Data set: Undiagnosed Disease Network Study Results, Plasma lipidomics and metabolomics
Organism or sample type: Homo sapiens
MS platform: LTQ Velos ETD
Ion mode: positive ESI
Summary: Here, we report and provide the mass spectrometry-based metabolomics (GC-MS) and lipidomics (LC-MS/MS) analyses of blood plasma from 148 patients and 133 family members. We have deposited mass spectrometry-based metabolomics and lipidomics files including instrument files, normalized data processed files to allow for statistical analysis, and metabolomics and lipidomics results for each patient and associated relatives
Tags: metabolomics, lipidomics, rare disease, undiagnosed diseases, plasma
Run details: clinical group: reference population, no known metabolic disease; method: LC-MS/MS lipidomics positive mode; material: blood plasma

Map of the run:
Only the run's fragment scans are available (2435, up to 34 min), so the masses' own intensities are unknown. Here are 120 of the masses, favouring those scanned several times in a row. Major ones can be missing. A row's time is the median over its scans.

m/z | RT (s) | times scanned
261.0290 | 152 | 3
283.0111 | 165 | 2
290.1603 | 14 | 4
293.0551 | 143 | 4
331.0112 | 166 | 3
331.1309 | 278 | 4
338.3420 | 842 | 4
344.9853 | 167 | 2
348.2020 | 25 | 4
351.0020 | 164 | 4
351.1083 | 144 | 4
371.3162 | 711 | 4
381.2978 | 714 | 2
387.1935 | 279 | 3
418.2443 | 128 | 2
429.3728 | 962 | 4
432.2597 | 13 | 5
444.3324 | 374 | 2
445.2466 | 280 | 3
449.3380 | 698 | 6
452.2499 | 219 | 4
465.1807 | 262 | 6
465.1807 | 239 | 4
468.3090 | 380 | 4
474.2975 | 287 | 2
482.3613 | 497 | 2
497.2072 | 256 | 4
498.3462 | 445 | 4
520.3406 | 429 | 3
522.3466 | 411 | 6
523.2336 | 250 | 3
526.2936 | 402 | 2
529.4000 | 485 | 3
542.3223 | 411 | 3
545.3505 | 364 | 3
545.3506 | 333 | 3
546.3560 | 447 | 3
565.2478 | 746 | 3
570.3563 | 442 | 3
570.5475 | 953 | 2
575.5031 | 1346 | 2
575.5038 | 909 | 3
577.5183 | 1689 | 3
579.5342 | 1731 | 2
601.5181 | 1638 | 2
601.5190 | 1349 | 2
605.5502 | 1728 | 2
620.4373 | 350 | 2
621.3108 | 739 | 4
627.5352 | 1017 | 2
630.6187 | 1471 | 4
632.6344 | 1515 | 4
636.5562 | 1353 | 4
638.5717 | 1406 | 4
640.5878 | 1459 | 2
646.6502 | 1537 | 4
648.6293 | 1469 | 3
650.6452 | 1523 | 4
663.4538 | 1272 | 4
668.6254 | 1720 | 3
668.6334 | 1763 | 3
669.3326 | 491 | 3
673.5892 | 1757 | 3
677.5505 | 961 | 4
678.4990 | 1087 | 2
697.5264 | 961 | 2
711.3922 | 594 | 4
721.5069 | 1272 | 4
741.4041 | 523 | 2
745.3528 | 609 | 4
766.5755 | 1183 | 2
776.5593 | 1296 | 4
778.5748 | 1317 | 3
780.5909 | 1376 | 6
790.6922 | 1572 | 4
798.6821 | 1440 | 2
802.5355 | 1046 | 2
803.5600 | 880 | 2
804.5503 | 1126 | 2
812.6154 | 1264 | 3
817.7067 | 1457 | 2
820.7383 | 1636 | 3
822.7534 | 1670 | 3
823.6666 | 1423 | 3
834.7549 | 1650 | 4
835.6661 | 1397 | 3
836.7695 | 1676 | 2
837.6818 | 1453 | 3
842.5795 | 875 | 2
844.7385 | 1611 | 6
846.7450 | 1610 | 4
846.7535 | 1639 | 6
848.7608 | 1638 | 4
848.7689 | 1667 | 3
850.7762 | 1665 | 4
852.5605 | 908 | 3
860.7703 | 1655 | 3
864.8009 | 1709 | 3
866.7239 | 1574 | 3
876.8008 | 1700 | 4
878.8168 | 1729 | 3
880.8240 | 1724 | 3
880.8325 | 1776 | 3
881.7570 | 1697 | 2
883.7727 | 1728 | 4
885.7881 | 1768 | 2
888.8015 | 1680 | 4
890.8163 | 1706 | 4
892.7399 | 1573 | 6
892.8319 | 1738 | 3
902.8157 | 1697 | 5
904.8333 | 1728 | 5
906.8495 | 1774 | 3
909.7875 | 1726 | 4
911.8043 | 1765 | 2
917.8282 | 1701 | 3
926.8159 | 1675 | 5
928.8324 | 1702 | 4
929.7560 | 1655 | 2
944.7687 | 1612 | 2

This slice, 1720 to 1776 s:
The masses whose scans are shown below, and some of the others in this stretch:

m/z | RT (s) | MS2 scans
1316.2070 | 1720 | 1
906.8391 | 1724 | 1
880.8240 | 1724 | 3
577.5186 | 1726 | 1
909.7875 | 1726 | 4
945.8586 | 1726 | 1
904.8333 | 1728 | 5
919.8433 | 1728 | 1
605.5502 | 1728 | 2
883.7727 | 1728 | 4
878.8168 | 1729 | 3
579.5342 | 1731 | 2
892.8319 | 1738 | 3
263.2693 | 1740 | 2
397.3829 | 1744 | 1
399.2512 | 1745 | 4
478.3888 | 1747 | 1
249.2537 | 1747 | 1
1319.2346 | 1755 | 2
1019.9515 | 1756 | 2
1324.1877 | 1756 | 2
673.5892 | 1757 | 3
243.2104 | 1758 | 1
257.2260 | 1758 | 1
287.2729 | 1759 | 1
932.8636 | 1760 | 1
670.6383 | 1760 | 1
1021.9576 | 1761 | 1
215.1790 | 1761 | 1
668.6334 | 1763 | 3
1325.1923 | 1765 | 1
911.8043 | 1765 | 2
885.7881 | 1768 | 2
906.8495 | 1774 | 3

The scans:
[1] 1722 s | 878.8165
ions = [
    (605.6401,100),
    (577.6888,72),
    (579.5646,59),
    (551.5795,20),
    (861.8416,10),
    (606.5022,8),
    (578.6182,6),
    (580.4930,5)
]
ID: Ion formula C55H108NO6+; adduct and structure open. This scan alone may not settle the call.

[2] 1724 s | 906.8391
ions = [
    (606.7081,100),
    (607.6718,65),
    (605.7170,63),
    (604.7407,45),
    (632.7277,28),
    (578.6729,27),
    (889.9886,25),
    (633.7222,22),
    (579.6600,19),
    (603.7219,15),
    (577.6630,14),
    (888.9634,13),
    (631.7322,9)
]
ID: Best ion formula, uncertain: C57H110NO6+. What was isolated is the M+2 isotope of that ion.

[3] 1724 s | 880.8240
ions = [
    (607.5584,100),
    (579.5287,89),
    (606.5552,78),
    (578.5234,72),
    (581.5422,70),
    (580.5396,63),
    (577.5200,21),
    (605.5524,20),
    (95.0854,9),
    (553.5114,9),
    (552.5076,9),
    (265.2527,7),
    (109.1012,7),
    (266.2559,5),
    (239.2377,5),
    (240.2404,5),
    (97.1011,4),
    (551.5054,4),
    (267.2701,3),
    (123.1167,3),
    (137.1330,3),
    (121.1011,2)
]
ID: Ion formula C55H108NO6+; adduct and structure open. What was isolated is the M+2 isotope of that ion.

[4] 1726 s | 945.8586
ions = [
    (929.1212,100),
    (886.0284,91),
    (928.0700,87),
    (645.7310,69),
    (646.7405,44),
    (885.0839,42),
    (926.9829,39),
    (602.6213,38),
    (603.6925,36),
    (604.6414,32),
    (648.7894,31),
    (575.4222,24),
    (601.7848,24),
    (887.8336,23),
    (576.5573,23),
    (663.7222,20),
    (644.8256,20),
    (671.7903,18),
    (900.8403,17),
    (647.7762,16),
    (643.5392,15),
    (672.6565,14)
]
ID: Ion formula C59H113N2O6+; adduct and structure open. This ion alone may not settle the call.

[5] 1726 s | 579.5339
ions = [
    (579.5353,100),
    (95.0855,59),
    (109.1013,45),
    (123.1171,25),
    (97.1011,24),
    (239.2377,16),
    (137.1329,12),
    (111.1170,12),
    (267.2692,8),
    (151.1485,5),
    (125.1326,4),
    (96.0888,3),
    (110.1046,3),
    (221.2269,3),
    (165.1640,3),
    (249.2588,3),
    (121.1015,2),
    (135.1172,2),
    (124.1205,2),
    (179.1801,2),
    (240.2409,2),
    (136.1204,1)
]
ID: Best ion formula, uncertain: C37H71O4+.
Fragment ions:
579.5353: C37H71O4+ (precursor)
267.2692: C18H35O+
249.2588: C18H33+
239.2377: C16H31O+
221.2269: C16H29+
165.1640: C12H21+
151.1485: C11H19+
137.1329: C10H17+
125.1326: C9H17+
123.1171: C9H15+
121.1015: C9H13+
111.1170: C8H15+
109.1013: C8H13+
97.1011: C7H13+
95.0855: C7H11+

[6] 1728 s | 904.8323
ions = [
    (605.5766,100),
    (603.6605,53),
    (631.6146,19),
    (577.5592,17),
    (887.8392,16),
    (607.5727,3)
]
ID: Ion formula C57H110NO6+; adduct and structure open. This scan alone may not settle the call.

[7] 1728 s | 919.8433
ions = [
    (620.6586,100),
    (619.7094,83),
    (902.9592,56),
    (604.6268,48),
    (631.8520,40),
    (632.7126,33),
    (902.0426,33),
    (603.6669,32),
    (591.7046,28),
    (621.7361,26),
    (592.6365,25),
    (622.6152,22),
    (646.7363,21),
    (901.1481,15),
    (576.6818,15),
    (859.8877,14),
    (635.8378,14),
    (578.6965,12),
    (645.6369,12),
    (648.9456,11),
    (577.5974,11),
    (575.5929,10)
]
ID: Best ion formula, uncertain: C57H111N2O6+. This ion alone may not settle the call.

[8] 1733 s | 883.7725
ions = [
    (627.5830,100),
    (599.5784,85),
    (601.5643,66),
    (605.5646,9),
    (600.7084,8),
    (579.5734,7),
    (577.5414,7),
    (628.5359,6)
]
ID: Ion formula C55H104NaO6+; adduct and structure open. This scan alone may not settle the call.

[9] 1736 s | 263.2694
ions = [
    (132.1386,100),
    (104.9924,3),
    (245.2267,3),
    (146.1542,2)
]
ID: Best ion formula, uncertain: C14H35N2O2+.
Fragment ions:
132.1386: C7H18NO+

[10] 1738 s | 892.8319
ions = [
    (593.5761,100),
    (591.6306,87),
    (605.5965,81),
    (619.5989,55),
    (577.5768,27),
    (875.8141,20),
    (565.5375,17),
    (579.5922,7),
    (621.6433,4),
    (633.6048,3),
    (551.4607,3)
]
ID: Best ion formula, uncertain: C56H110NO6+.

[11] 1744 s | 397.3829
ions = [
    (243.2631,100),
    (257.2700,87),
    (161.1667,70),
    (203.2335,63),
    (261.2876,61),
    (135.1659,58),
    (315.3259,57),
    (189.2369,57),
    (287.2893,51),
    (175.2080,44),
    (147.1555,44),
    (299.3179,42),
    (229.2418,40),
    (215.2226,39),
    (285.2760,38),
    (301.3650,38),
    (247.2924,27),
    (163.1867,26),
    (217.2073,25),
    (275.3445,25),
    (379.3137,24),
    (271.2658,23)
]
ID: Best ion formula, uncertain: C29H49+. This scan alone may not settle the call. Much of the strong signal is not assigned to this ion.

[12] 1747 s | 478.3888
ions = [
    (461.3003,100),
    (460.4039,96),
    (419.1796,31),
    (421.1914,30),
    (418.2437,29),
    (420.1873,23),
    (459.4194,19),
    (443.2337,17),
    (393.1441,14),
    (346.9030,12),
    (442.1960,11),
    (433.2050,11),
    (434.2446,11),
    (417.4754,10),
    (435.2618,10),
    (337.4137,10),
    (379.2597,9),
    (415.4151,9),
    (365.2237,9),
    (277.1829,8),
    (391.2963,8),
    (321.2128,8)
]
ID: Best ion formula, uncertain: C29H52NO4+.

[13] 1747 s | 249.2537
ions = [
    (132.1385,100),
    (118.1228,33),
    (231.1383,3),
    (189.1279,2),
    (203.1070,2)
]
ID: Low-mass fragments fit 132.1385 C7H18NO+, 118.1228 C6H16NO+.

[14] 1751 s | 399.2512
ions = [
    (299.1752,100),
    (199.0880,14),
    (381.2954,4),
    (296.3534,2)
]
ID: Best ion formula, uncertain: C18H40O7P+. This scan alone may not settle the call.

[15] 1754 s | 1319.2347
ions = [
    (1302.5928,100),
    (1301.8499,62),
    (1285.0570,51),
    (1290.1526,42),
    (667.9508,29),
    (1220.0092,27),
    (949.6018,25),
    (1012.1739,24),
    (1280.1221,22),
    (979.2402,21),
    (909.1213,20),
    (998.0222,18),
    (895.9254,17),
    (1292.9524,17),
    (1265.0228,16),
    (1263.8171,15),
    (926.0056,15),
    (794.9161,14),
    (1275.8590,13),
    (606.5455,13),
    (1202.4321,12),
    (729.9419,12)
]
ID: Best ion formula, uncertain: C90H160NO4+. This ion alone may not settle the call. Much of the strong signal is not assigned to this ion.

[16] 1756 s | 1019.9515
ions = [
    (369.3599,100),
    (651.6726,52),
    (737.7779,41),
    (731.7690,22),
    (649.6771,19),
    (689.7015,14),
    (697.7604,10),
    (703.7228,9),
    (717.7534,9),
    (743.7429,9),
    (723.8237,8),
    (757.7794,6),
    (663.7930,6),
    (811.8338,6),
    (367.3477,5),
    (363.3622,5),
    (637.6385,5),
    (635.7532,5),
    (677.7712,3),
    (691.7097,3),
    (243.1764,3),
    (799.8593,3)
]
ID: Best ion formula, uncertain: C72H123O2+. This scan alone may not settle the call. Much of the strong signal is not assigned to this ion.

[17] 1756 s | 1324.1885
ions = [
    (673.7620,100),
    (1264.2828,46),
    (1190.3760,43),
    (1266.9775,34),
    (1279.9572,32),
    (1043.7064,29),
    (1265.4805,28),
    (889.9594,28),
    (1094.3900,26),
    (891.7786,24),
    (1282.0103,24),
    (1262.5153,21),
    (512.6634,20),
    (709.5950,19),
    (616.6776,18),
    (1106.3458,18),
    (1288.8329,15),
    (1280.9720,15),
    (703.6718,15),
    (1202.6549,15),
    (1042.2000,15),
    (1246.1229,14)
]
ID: Ion formula C90H156NaO4+; adduct and structure open. This ion alone may not settle the call.

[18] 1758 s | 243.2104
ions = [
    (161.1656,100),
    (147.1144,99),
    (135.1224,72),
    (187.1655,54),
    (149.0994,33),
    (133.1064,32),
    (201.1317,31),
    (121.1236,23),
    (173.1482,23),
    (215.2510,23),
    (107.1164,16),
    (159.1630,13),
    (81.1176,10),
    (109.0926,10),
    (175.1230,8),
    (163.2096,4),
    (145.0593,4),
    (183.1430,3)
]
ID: Ion formula C18H27+; adduct and structure open. This scan alone may not settle the call. Much of the strong signal is not assigned to this ion.

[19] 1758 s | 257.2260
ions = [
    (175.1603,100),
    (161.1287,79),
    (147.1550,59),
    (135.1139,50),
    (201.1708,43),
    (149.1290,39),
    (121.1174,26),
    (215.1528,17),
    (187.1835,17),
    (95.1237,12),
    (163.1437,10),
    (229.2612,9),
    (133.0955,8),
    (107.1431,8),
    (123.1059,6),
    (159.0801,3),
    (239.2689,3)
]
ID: Ion formula C19H29+; adduct and structure open. This scan alone may not settle the call. Much of the strong signal is not assigned to this ion.

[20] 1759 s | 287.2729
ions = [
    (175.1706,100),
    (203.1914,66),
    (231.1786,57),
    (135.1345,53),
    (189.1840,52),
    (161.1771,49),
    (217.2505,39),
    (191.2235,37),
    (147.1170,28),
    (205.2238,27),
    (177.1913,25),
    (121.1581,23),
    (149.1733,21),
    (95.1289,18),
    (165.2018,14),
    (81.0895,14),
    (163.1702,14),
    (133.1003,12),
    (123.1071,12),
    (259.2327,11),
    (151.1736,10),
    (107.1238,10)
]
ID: Ion formula C21H35+; adduct and structure open. This scan alone may not settle the call. Much of the strong signal is not assigned to this ion.

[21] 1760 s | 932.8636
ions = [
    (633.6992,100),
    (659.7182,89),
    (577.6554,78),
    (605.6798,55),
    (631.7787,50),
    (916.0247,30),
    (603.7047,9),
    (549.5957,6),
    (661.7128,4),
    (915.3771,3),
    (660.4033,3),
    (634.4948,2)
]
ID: Best ion formula, uncertain: C59H114NO6+.

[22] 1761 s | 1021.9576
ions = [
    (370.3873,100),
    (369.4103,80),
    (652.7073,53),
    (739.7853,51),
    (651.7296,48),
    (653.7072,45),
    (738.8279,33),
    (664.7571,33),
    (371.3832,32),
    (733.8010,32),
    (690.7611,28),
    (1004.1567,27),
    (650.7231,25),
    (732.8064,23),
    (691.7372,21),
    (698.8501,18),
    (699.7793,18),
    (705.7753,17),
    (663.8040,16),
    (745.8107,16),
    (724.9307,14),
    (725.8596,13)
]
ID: Best ion formula, uncertain: C72H123O2+. What was isolated is the M+2 isotope of that ion.

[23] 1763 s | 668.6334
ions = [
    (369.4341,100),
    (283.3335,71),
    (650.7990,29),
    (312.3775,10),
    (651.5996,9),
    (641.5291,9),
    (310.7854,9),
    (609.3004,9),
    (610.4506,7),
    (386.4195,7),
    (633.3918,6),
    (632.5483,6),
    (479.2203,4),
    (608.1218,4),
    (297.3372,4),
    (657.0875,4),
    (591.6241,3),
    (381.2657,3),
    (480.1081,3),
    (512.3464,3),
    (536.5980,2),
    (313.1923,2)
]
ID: Ion formula C45H82NO2+; adduct and structure open. This scan alone may not settle the call.

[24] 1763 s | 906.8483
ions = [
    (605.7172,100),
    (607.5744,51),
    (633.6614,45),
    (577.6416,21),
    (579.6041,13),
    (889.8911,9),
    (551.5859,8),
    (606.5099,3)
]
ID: Best ion formula, uncertain: C57H112NO6+. This scan alone may not settle the call.

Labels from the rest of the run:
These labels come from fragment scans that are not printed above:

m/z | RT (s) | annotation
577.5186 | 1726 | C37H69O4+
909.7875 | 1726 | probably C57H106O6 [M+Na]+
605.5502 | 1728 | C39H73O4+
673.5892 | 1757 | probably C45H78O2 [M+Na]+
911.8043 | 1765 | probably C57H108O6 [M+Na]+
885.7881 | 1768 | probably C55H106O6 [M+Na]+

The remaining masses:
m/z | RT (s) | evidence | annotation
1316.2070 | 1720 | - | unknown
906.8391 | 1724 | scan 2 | perhaps an isotope peak of C57H110NO6+
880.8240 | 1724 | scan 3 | perhaps an isotope peak of C55H108NO6+
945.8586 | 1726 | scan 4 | probably C59H113N2O6+
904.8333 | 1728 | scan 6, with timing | probably [M+NH4]+ of the molecule that gives 909.7875 (C57H106O6)
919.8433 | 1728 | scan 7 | tentatively C57H111N2O6+
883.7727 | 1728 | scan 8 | probably C55H104NaO6+
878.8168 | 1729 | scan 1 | probably C55H108NO6+
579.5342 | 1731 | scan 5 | tentatively C37H71O4+
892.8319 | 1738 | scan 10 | tentatively C56H110NO6+
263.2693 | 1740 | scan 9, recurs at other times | tentatively C14H35N2O2+ (perhaps background, or a peak's tail)
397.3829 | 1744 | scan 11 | tentatively C29H49+ (the spectrum may be mixed)
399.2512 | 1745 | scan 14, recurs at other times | tentatively C18H40O7P+ (perhaps background, or a peak's tail)
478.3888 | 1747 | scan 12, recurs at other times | tentatively C29H52NO4+ (perhaps background, or a peak's tail)
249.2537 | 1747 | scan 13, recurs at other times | unknown (perhaps background, or a peak's tail)
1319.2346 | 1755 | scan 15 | tentatively C90H160NO4+ (the spectrum may be mixed)
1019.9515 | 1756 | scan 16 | tentatively C72H123O2+ (the spectrum may be mixed)
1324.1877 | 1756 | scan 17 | probably C90H156NaO4+
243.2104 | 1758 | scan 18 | probably C18H27+ (the spectrum may be mixed)
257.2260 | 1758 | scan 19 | probably C19H29+ (the spectrum may be mixed)
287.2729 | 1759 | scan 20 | probably C21H35+ (the spectrum may be mixed)
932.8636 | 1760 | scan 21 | tentatively C59H114NO6+
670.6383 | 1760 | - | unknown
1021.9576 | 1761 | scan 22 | perhaps an isotope peak of C72H123O2+
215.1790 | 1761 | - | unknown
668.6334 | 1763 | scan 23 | probably C45H82NO2+
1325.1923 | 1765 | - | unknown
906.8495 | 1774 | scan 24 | tentatively C57H112NO6+

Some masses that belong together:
- At 1726 s, 2 masses probably come from one molecule, C57H106O6: 909.7875 [M+Na]+ and 904.8333 [M+NH4]+.